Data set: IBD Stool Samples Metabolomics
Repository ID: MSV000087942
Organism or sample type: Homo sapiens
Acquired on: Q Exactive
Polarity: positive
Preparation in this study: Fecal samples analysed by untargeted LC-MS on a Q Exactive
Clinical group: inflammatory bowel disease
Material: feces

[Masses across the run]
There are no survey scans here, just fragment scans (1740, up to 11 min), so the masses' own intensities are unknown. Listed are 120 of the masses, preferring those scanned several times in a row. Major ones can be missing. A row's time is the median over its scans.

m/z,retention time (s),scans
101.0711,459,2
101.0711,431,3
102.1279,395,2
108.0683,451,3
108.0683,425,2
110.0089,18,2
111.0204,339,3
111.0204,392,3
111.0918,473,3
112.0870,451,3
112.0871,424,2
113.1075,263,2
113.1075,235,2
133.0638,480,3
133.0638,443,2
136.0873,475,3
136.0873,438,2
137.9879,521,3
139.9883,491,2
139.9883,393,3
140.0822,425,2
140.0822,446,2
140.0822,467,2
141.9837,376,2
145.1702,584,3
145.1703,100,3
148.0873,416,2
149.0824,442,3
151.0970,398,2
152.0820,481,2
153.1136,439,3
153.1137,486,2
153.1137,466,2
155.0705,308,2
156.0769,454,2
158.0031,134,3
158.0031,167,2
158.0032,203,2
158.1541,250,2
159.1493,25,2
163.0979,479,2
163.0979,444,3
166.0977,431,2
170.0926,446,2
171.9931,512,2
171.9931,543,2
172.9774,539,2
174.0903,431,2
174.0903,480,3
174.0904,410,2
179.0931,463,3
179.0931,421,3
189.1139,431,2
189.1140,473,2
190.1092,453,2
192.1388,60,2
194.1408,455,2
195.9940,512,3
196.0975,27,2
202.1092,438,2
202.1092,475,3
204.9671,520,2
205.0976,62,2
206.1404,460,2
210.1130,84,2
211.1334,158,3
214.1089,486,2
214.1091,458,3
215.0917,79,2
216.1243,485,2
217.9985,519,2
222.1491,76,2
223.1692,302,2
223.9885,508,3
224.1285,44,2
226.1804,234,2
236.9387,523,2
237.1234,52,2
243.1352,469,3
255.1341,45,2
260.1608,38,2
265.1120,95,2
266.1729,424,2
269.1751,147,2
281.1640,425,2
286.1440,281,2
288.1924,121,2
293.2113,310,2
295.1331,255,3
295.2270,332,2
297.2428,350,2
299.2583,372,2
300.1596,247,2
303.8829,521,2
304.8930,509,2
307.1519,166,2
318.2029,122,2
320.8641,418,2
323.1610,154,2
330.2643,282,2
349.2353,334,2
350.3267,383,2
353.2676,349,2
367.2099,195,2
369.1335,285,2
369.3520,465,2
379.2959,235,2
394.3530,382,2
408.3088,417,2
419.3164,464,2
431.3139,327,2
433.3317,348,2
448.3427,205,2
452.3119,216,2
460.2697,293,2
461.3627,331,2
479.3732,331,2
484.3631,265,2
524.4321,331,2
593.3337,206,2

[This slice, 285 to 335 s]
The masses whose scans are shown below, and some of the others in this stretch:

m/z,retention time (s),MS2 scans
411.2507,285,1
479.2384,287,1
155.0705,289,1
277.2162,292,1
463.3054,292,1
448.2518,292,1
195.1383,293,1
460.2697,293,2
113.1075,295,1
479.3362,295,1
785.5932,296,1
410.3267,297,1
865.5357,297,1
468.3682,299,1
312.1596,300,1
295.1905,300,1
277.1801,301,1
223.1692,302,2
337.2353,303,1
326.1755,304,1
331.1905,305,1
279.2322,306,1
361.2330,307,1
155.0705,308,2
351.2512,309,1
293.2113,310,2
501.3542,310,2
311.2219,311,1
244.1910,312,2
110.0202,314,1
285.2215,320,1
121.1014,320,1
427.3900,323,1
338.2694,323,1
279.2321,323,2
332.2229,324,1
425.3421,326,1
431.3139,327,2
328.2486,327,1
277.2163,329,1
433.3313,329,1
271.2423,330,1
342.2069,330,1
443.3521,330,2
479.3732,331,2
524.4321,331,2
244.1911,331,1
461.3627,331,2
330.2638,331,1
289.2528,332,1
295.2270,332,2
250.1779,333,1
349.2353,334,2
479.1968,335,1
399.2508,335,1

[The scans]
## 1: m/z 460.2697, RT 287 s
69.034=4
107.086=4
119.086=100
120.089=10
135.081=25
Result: By mass alone: 135.081 C9H11O+, 119.086 C9H11+. No formula scored well. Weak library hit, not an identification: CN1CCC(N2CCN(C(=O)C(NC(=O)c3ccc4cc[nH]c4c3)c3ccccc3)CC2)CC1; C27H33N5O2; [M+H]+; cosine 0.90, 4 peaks.

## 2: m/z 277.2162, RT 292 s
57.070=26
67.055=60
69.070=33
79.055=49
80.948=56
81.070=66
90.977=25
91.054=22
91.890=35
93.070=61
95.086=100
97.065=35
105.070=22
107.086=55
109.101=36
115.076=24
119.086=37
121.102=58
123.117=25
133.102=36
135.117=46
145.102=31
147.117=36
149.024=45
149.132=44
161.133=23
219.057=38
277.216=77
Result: Composition C18H29O2+; not identified further.
Peaks:
277.216 C18H29O2+ precursor
161.133 C12H17+
149.132 C11H17+
147.117 C11H15+
145.102 C11H13+
135.117 C10H15+
133.102 C10H13+
123.117 C9H15+
121.102 C9H13+
119.086 C9H11+
115.076 C6H11O2+
109.101 C8H13+
107.086 C8H11+
105.070 C8H9+
97.065 C6H9O+
95.086 C7H11+
93.070 C7H9+
91.054 C7H7+
81.070 C6H9+
79.055 C6H7+
69.070 C5H9+
67.055 C5H7+
57.070 C4H9+

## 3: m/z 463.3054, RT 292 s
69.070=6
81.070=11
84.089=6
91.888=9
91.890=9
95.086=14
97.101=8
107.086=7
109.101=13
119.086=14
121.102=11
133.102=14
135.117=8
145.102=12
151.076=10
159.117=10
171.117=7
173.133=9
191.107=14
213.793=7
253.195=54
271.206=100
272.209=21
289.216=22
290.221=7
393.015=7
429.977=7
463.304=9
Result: C27H43O6+; most likely C27H42O6 as [M+H]+. No structure assigned.
Peaks:
463.304 C27H43O6+ precursor
289.216 C19H29O2+
271.206 C19H27O+
253.195 C19H25+
191.107 C12H15O2+
173.133 C13H17+
171.117 C13H15+
159.117 C12H15+
151.076 C9H11O2+
145.102 C11H13+
135.117 C10H15+
133.102 C10H13+
121.102 C9H13+
119.086 C9H11+
109.101 C8H13+
107.086 C8H11+
97.101 C7H13+
95.086 C7H11+
81.070 C6H9+
69.070 C5H9+

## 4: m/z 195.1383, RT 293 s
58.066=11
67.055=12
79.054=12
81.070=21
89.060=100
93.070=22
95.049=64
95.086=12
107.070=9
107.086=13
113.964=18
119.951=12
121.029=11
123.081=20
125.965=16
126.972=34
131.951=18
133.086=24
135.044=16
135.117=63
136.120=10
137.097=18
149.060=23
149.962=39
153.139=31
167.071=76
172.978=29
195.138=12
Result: Composition C12H19O2+; not identified further. This scan alone may not settle the call.
Peaks:
195.138 C12H19O2+ precursor
137.097 C9H13O+ (loss of C3H6O)
135.117 C10H15+ (loss of C2H4O2)
123.081 C8H11O+ (loss of C4H8O)
107.086 C8H11+ (loss of C4H8O2)
95.086 C7H11+
95.049 C6H7O+
93.070 C7H9+
81.070 C6H9+
79.054 C6H7+
67.055 C5H7+

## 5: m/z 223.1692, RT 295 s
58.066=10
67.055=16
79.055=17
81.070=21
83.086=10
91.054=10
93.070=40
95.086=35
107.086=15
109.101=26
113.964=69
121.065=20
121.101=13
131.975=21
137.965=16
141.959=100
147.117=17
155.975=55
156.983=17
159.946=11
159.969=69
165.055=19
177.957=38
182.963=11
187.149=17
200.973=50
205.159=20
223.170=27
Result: Tentative composition C14H23O2+. Some main peaks are unassigned, so the spectrum may be mixed.

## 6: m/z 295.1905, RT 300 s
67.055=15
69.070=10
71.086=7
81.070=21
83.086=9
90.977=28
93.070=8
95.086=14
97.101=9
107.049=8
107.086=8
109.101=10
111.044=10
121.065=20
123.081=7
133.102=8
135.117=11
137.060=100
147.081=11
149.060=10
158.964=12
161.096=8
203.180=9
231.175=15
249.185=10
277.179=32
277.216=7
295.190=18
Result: Composition C17H27O4+; not identified further.
Peaks:
295.190 C17H27O4+ precursor
277.179 C17H25O3+ (loss of H2O)
249.185 C16H25O2+ (loss of CH2O2)
231.175 C16H23O+ (loss of CH2O2 + H2O)
203.180 C15H23+ (loss of C2H4O4)
161.096 C11H13O+
149.060 C9H9O2+
147.081 C10H11O+
137.060 C8H9O2+
135.117 C10H15+
133.102 C10H13+
123.081 C8H11O+
121.065 C8H9O+
111.044 C6H7O2+
109.101 C8H13+
107.086 C8H11+
107.049 C7H7O+
97.101 C7H13+
95.086 C7H11+
93.070 C7H9+
83.086 C6H11+
81.070 C6H9+
71.086 C5H11+
69.070 C5H9+
67.055 C5H7+

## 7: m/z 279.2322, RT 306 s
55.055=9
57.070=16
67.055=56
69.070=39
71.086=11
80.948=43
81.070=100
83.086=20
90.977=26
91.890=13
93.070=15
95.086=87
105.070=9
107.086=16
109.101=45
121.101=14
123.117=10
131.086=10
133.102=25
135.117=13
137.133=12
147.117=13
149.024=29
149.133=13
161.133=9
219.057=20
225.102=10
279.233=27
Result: Composition C18H31O2+; not identified further. Class: Fatty Acyls.
Peaks:
279.233 C18H31O2+ precursor
161.133 C12H17+
149.133 C11H17+
147.117 C11H15+
137.133 C10H17+
135.117 C10H15+
133.102 C10H13+
131.086 C10H11+
123.117 C9H15+
121.101 C9H13+
109.101 C8H13+
107.086 C8H11+
105.070 C8H9+
95.086 C7H11+
93.070 C7H9+
83.086 C6H11+
81.070 C6H9+
71.086 C5H11+
69.070 C5H9+
67.055 C5H7+
57.070 C4H9+
55.055 C4H7+

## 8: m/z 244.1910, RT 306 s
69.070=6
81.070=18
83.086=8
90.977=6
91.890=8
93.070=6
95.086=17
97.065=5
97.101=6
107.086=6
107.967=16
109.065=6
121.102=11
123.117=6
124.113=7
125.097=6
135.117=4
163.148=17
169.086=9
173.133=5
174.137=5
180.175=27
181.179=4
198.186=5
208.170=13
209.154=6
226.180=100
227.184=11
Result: C13H26NO3+; most likely C13H25NO3 as [M+H]+. No structure assigned. Class: Fatty Acyls.
Structure candidates for C13H25NO3 [M+H]+, most likely first:
13-amino-13-oxotridecanoic acid, NC(=O)CCCCCCCCCCCC(=O)O (in silico): 0.21
other: 0.79
Peaks:
226.180 C13H24NO2+ (loss of H2O)
209.154 C13H21O2+ (loss of H2O + NH3)
208.170 C13H22NO+ (loss of 2 H2O)
198.186 C12H24NO+ (loss of CH2O2)
180.175 C12H22N+ (loss of CH2O2 + H2O)
173.133 C13H17+
163.148 C12H19+
135.117 C10H15+
125.097 C8H13O+
124.113 C8H14N+
123.117 C9H15+
121.102 C9H13+
109.065 C7H9O+
107.086 C8H11+
97.101 C7H13+
97.065 C6H9O+
95.086 C7H11+
93.070 C7H9+
83.086 C6H11+
81.070 C6H9+
69.070 C5H9+

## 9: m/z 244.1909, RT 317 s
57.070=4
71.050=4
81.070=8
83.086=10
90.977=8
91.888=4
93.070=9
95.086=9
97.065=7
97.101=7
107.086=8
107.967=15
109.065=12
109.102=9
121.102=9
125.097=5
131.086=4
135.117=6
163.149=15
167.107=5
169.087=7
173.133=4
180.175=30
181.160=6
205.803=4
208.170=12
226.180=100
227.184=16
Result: C13H26NO3+; most likely C13H25NO3 as [M+H]+. No structure assigned. Class: Fatty Acyls.
Structure candidates for C13H25NO3 [M+H]+, most likely first:
13-amino-13-oxotridecanoic acid, NC(=O)CCCCCCCCCCCC(=O)O (in silico): 0.13
N-Undecanoylglycine, CCCCCCCCCCC(=O)NCC(=O)O: 0.05
other: 0.82
Peaks:
226.180 C13H24NO2+ (loss of H2O)
208.170 C13H22NO+ (loss of 2 H2O)
181.160 C12H21O+ (loss of CH5NO2)
180.175 C12H22N+ (loss of CH2O2 + H2O)
173.133 C13H17+
167.107 C10H15O2+
163.149 C12H19+
135.117 C10H15+
131.086 C10H11+
125.097 C8H13O+
121.102 C9H13+
109.102 C8H13+
109.065 C7H9O+
107.086 C8H11+
97.101 C7H13+
97.065 C6H9O+
95.086 C7H11+
93.070 C7H9+
83.086 C6H11+
81.070 C6H9+
71.050 C4H7O+

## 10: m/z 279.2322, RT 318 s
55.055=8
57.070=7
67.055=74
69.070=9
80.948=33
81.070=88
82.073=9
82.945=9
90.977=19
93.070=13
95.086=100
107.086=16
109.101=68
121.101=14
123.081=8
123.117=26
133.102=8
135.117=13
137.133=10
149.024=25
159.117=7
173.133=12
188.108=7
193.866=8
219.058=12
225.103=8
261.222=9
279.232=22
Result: Composition C18H31O2+; not identified further. Class: Fatty Acyls.
Peaks:
279.232 C18H31O2+ precursor
261.222 C18H29O+ (loss of H2O)
137.133 C10H17+
135.117 C10H15+
133.102 C10H13+
123.117 C9H15+
123.081 C8H11O+
121.101 C9H13+
109.101 C8H13+
107.086 C8H11+
95.086 C7H11+
93.070 C7H9+
81.070 C6H9+
69.070 C5H9+
67.055 C5H7+
57.070 C4H9+
55.055 C4H7+

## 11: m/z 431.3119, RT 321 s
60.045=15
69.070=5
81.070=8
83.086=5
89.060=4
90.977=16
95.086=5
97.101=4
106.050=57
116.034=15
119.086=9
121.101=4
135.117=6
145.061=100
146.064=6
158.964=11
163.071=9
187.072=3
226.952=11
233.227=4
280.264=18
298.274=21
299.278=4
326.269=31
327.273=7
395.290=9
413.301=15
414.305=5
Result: C22H43N2O6+; most likely C22H42N2O6 as [M+H]+. No structure assigned. Class: Carboxylic acids and derivatives.
Peaks:
413.301 C22H41N2O5+ (loss of H2O)
395.290 C22H39N2O4+ (loss of 2 H2O)
326.269 C19H36NO3+
298.274 C18H36NO2+
280.264 C18H34NO+
163.071 C5H11N2O4+
145.061 C5H9N2O3+
135.117 C10H15+
121.101 C9H13+
119.086 C9H11+
116.034 C4H6NO3+
106.050 C3H8NO3+
95.086 C7H11+
83.086 C6H11+
81.070 C6H9+
69.070 C5H9+
60.045 C2H6NO+

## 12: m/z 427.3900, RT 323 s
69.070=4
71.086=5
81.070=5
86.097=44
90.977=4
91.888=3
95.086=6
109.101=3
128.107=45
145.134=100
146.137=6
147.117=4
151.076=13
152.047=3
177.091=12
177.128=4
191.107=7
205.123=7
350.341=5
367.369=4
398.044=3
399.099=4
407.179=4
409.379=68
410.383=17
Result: C25H51N2O3+; most likely C25H50N2O3 as [M+H]+. No structure assigned.
Structure candidates for C25H50N2O3 [M+H]+, most likely first:
CCCCCCC(O)CCCCCCCCCCC(=O)NCCCCCNC(C)=O (in silico): 0.13
other: 0.87
Peaks:
409.379 C25H49N2O2+ (loss of H2O)
350.341 C23H44NO+ (loss of C2H7NO2)
205.123 C13H17O2+
191.107 C12H15O2+
177.091 C11H13O2+
151.076 C9H11O2+
145.134 C7H17N2O+
128.107 C7H14NO+
95.086 C7H11+
86.097 C5H12N+
81.070 C6H9+
71.086 C5H11+

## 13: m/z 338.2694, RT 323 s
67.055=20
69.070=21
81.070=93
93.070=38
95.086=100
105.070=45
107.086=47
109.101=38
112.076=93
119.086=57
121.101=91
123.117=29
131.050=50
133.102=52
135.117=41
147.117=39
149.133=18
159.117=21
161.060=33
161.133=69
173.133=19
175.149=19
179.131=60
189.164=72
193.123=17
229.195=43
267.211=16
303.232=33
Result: Composition C20H36NO3+; not identified further.
Peaks:
303.232 C20H31O2+ (loss of H2O + NH3)
267.211 C20H27+
229.195 C17H25+
193.123 C12H17O2+
189.164 C14H21+
179.131 C11H17NO+•
175.149 C13H19+
173.133 C13H17+
161.133 C12H17+
161.060 C10H9O2+
159.117 C12H15+
149.133 C11H17+
147.117 C11H15+
135.117 C10H15+
133.102 C10H13+
131.050 C9H7O+
123.117 C9H15+
121.101 C9H13+
119.086 C9H11+
109.101 C8H13+
107.086 C8H11+
105.070 C8H9+
95.086 C7H11+
93.070 C7H9+
81.070 C6H9+
69.070 C5H9+
67.055 C5H7+

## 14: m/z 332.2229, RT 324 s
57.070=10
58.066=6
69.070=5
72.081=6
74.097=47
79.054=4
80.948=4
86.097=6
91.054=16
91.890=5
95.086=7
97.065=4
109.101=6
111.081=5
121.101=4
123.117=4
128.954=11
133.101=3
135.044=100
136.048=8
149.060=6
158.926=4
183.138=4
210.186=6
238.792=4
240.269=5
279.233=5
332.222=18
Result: Composition C20H30NO3+; not identified further. Class: Benzodioxoles.
Peaks:
332.222 C20H30NO3+ precursor
210.186 C13H24NO+
149.060 C9H9O2+
135.044 C8H7O2+
121.101 C9H13+
111.081 C7H11O+
109.101 C8H13+
97.065 C6H9O+
95.086 C7H11+
91.054 C7H7+
86.097 C5H12N+
74.097 C4H12N+
72.081 C4H10N+
69.070 C5H9+
58.066 C3H8N+
57.070 C4H9+

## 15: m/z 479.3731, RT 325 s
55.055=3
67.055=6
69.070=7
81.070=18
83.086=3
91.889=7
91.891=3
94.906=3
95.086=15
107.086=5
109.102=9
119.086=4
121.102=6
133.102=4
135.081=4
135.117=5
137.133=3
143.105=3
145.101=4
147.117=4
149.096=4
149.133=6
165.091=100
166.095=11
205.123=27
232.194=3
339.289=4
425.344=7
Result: C29H51O5+; most likely C29H50O5 as [M+H]+. No structure assigned. Class: Prenol lipids.
Peaks:
425.344 C29H45O2+ (loss of 3 H2O)
205.123 C13H17O2+
165.091 C10H13O2+
149.133 C11H17+
135.117 C10H15+
133.102 C10H13+
121.102 C9H13+
119.086 C9H11+
109.102 C8H13+
107.086 C8H11+
95.086 C7H11+
81.070 C6H9+
69.070 C5H9+
67.055 C5H7+

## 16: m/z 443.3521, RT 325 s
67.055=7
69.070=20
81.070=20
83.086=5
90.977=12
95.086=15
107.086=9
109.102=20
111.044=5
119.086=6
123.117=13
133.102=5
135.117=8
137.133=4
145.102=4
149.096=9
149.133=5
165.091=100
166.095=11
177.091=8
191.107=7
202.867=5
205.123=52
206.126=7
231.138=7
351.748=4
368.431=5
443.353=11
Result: Appears at about the same time as scan 15, and the two masses fit one molecule, C29H50O5, as [M+H]+ there and [M+H-2H2O]+ here. So this ion is probably C29H47O3+.
Structure candidates, most likely first:
13'-carboxy-alpha-tocopherol, Cc1c(C)c2c(c(C)c1O)CCC(C)(CCCC(C)CCCC(C)CCCC(C)C(=O)O)O2 as [M+H-H2O]+: 0.09
CC(C=O)=CCCC(C)CCCC(C)CCCC1(C)CCc2c(C)c(O)c(C)c(C)c2O1 as [M+H]+ (in silico): 0.03
other: 0.88
Peaks:
443.353 C29H47O3+ precursor
231.138 C15H19O2+
205.123 C13H17O2+
191.107 C12H15O2+
177.091 C11H13O2+
165.091 C10H13O2+
149.133 C11H17+
149.096 C10H13O+
145.102 C11H13+
137.133 C10H17+
135.117 C10H15+
133.102 C10H13+
123.117 C9H15+
119.086 C9H11+
111.044 C6H7O2+
109.102 C8H13+
107.086 C8H11+
95.086 C7H11+
83.086 C6H11+
81.070 C6H9+
69.070 C5H9+
67.055 C5H7+

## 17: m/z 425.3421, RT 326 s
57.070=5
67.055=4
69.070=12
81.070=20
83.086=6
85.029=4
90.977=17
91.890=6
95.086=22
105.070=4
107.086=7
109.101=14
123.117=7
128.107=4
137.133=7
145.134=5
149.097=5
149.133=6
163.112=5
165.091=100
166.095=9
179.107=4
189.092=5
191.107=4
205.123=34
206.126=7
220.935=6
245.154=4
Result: Composition C29H45O2+; not identified further. Class: Prenol lipids.
Peaks:
245.154 C16H21O2+
205.123 C13H17O2+
191.107 C12H15O2+
189.092 C12H13O2+
165.091 C10H13O2+
163.112 C11H15O+
149.133 C11H17+
149.097 C10H13O+
137.133 C10H17+
123.117 C9H15+
109.101 C8H13+
107.086 C8H11+
105.070 C8H9+
95.086 C7H11+
83.086 C6H11+
81.070 C6H9+
69.070 C5H9+
67.055 C5H7+
57.070 C4H9+

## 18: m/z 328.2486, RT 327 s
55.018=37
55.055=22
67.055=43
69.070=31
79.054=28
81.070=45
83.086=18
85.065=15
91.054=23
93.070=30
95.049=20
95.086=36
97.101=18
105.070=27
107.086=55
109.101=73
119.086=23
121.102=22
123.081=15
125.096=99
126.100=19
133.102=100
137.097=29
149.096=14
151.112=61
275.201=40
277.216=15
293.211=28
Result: Composition C18H34NO4+; not identified further.
Peaks:
293.211 C18H29O3+ (loss of H2O + NH3)
275.201 C18H27O2+ (loss of 2 H2O + NH3)
151.112 C10H15O+
149.096 C10H13O+
137.097 C9H13O+
133.102 C10H13+
125.096 C8H13O+
123.081 C8H11O+
121.102 C9H13+
119.086 C9H11+
109.101 C8H13+
107.086 C8H11+
105.070 C8H9+
97.101 C7H13+
95.086 C7H11+
95.049 C6H7O+
93.070 C7H9+
91.054 C7H7+
85.065 C5H9O+
83.086 C6H11+
81.070 C6H9+
79.054 C6H7+
69.070 C5H9+
67.055 C5H7+
55.055 C4H7+
55.018 C3H3O+

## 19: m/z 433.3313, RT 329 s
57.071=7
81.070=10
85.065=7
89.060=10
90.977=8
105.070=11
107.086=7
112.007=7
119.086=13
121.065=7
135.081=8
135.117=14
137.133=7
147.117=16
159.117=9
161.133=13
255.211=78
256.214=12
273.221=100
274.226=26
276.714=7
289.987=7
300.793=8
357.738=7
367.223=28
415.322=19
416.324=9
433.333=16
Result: Composition C27H45O4+; not identified further.
Peaks:
433.333 C27H45O4+ precursor
415.322 C27H43O3+ (loss of H2O)
273.221 C19H29O+
255.211 C19H27+
161.133 C12H17+
159.117 C12H15+
147.117 C11H15+
137.133 C10H17+
135.117 C10H15+
135.081 C9H11O+
121.065 C8H9O+
119.086 C9H11+
107.086 C8H11+
105.070 C8H9+
85.065 C5H9O+
81.070 C6H9+
57.071 C4H9+

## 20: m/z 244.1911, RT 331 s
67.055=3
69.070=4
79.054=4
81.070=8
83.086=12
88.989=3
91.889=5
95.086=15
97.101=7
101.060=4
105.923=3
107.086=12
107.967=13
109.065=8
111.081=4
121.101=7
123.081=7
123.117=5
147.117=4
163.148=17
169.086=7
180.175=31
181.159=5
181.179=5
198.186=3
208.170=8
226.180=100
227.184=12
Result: C13H26NO3+; most likely C13H25NO3 as [M+H]+. No structure assigned. Class: Fatty Acyls.
Structure candidates for C13H25NO3 [M+H]+, most likely first:
13-amino-13-oxotridecanoic acid, NC(=O)CCCCCCCCCCCC(=O)O (in silico): 0.21
other: 0.79
Peaks:
226.180 C13H24NO2+ (loss of H2O)
208.170 C13H22NO+ (loss of 2 H2O)
181.159 C12H21O+ (loss of CH5NO2)
180.175 C12H22N+ (loss of CH2O2 + H2O)
163.148 C12H19+
147.117 C11H15+
123.117 C9H15+
123.081 C8H11O+
121.101 C9H13+
111.081 C7H11O+
109.065 C7H9O+
107.086 C8H11+
101.060 C5H9O2+
97.101 C7H13+
95.086 C7H11+
83.086 C6H11+
81.070 C6H9+
79.054 C6H7+
69.070 C5H9+

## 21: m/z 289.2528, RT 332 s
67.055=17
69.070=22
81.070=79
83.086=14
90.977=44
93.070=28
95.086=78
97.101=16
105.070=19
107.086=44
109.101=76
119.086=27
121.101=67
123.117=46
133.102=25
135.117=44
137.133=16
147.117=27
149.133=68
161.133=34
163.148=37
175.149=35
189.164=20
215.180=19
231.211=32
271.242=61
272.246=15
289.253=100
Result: Composition C20H33O+; not identified further.
Peaks:
289.253 C20H33O+ precursor
271.242 C20H31+ (loss of H2O)
231.211 C17H27+ (loss of C3H6O)
215.180 C16H23+ (loss of C4H10O)
189.164 C14H21+
175.149 C13H19+
163.148 C12H19+
161.133 C12H17+
149.133 C11H17+
147.117 C11H15+
137.133 C10H17+
135.117 C10H15+
133.102 C10H13+
123.117 C9H15+
121.101 C9H13+
119.086 C9H11+
109.101 C8H13+
107.086 C8H11+
105.070 C8H9+
97.101 C7H13+
95.086 C7H11+
93.070 C7H9+
83.086 C6H11+
81.070 C6H9+
69.070 C5H9+
67.055 C5H7+

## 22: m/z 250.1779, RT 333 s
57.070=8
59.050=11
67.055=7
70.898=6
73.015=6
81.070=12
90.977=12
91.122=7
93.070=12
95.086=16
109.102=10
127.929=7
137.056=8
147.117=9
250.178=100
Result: Composition C13H25NNaO2+; not identified further. This ion alone may not settle the call.
Peaks:
250.178 C13H25NNaO2+ precursor
147.117 C11H15+
109.102 C8H13+
95.086 C7H11+
93.070 C7H9+
81.070 C6H9+
67.055 C5H7+
59.050 C3H7O+
57.070 C4H9+

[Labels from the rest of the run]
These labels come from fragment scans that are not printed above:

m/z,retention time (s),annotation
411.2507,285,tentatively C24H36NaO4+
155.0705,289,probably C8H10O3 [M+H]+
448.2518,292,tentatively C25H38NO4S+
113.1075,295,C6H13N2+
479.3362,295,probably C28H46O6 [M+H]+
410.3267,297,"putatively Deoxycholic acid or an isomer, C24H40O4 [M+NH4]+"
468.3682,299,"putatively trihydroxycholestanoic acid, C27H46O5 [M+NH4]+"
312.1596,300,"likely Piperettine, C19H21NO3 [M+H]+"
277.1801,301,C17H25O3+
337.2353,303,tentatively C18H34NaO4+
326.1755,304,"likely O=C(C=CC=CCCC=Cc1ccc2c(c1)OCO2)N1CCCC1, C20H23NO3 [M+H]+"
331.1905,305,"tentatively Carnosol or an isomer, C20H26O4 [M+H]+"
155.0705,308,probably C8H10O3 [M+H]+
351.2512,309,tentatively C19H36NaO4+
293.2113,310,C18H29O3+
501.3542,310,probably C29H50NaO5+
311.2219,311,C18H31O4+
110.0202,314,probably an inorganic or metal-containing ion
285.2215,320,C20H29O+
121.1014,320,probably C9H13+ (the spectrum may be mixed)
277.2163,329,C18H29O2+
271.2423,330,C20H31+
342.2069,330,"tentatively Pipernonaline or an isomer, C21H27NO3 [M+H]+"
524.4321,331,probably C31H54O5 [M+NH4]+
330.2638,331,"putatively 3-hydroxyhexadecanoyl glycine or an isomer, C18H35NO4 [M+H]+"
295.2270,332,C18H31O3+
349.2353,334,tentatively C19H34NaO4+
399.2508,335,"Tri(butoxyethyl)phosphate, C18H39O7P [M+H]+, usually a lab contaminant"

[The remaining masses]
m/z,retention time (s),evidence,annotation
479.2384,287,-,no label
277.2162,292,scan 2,C18H29O2+
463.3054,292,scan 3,probably C27H42O6 [M+H]+
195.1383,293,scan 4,probably C12H19O2+
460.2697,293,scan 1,no label
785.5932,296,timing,probably [2M+H]+ of the molecule that gives 410.3267 (putatively Deoxycholic acid or an isomer)
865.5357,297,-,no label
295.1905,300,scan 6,C17H27O4+
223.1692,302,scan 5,tentatively C14H23O2+ (the spectrum may be mixed)
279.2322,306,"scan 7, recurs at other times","C18H31O2+ (perhaps background, or a peak's tail)"
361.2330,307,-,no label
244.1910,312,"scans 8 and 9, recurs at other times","probably C13H25NO3 [M+H]+ (perhaps background, or a peak's tail)"
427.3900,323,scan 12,probably C25H50N2O3 [M+H]+
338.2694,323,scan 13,C20H36NO3+
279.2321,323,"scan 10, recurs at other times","C18H31O2+ (perhaps background, or a peak's tail)"
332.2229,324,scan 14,C20H30NO3+
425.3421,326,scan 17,C29H45O2+
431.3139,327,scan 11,probably C22H42N2O6 [M+H]+
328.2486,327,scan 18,C18H34NO4+
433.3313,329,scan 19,C27H45O4+
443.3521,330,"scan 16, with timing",probably [M+H-2H2O]+ of the molecule that gives 479.3732 (C29H50O5)
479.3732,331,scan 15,probably C29H50O5 [M+H]+
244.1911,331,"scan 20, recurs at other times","probably C13H25NO3 [M+H]+ (perhaps background, or a peak's tail)"
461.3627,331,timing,probably [M+H-H2O]+ of the molecule that gives 479.3732 (C29H50O5)
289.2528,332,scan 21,C20H33O+
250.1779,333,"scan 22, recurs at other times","probably C13H25NNaO2+ (perhaps background, or a peak's tail)"
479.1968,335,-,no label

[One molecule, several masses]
- At 297 s, 2 masses probably come from one molecule, putatively Deoxycholic acid or an isomer (C24H40O4): 410.3267 [M+NH4]+ and 785.5932 [2M+H]+.
- At 331 s, 3 masses probably come from one molecule, C29H50O5: 479.3732 [M+H]+, 461.3627 [M+H-H2O]+ and 443.3521 [M+H-2H2O]+.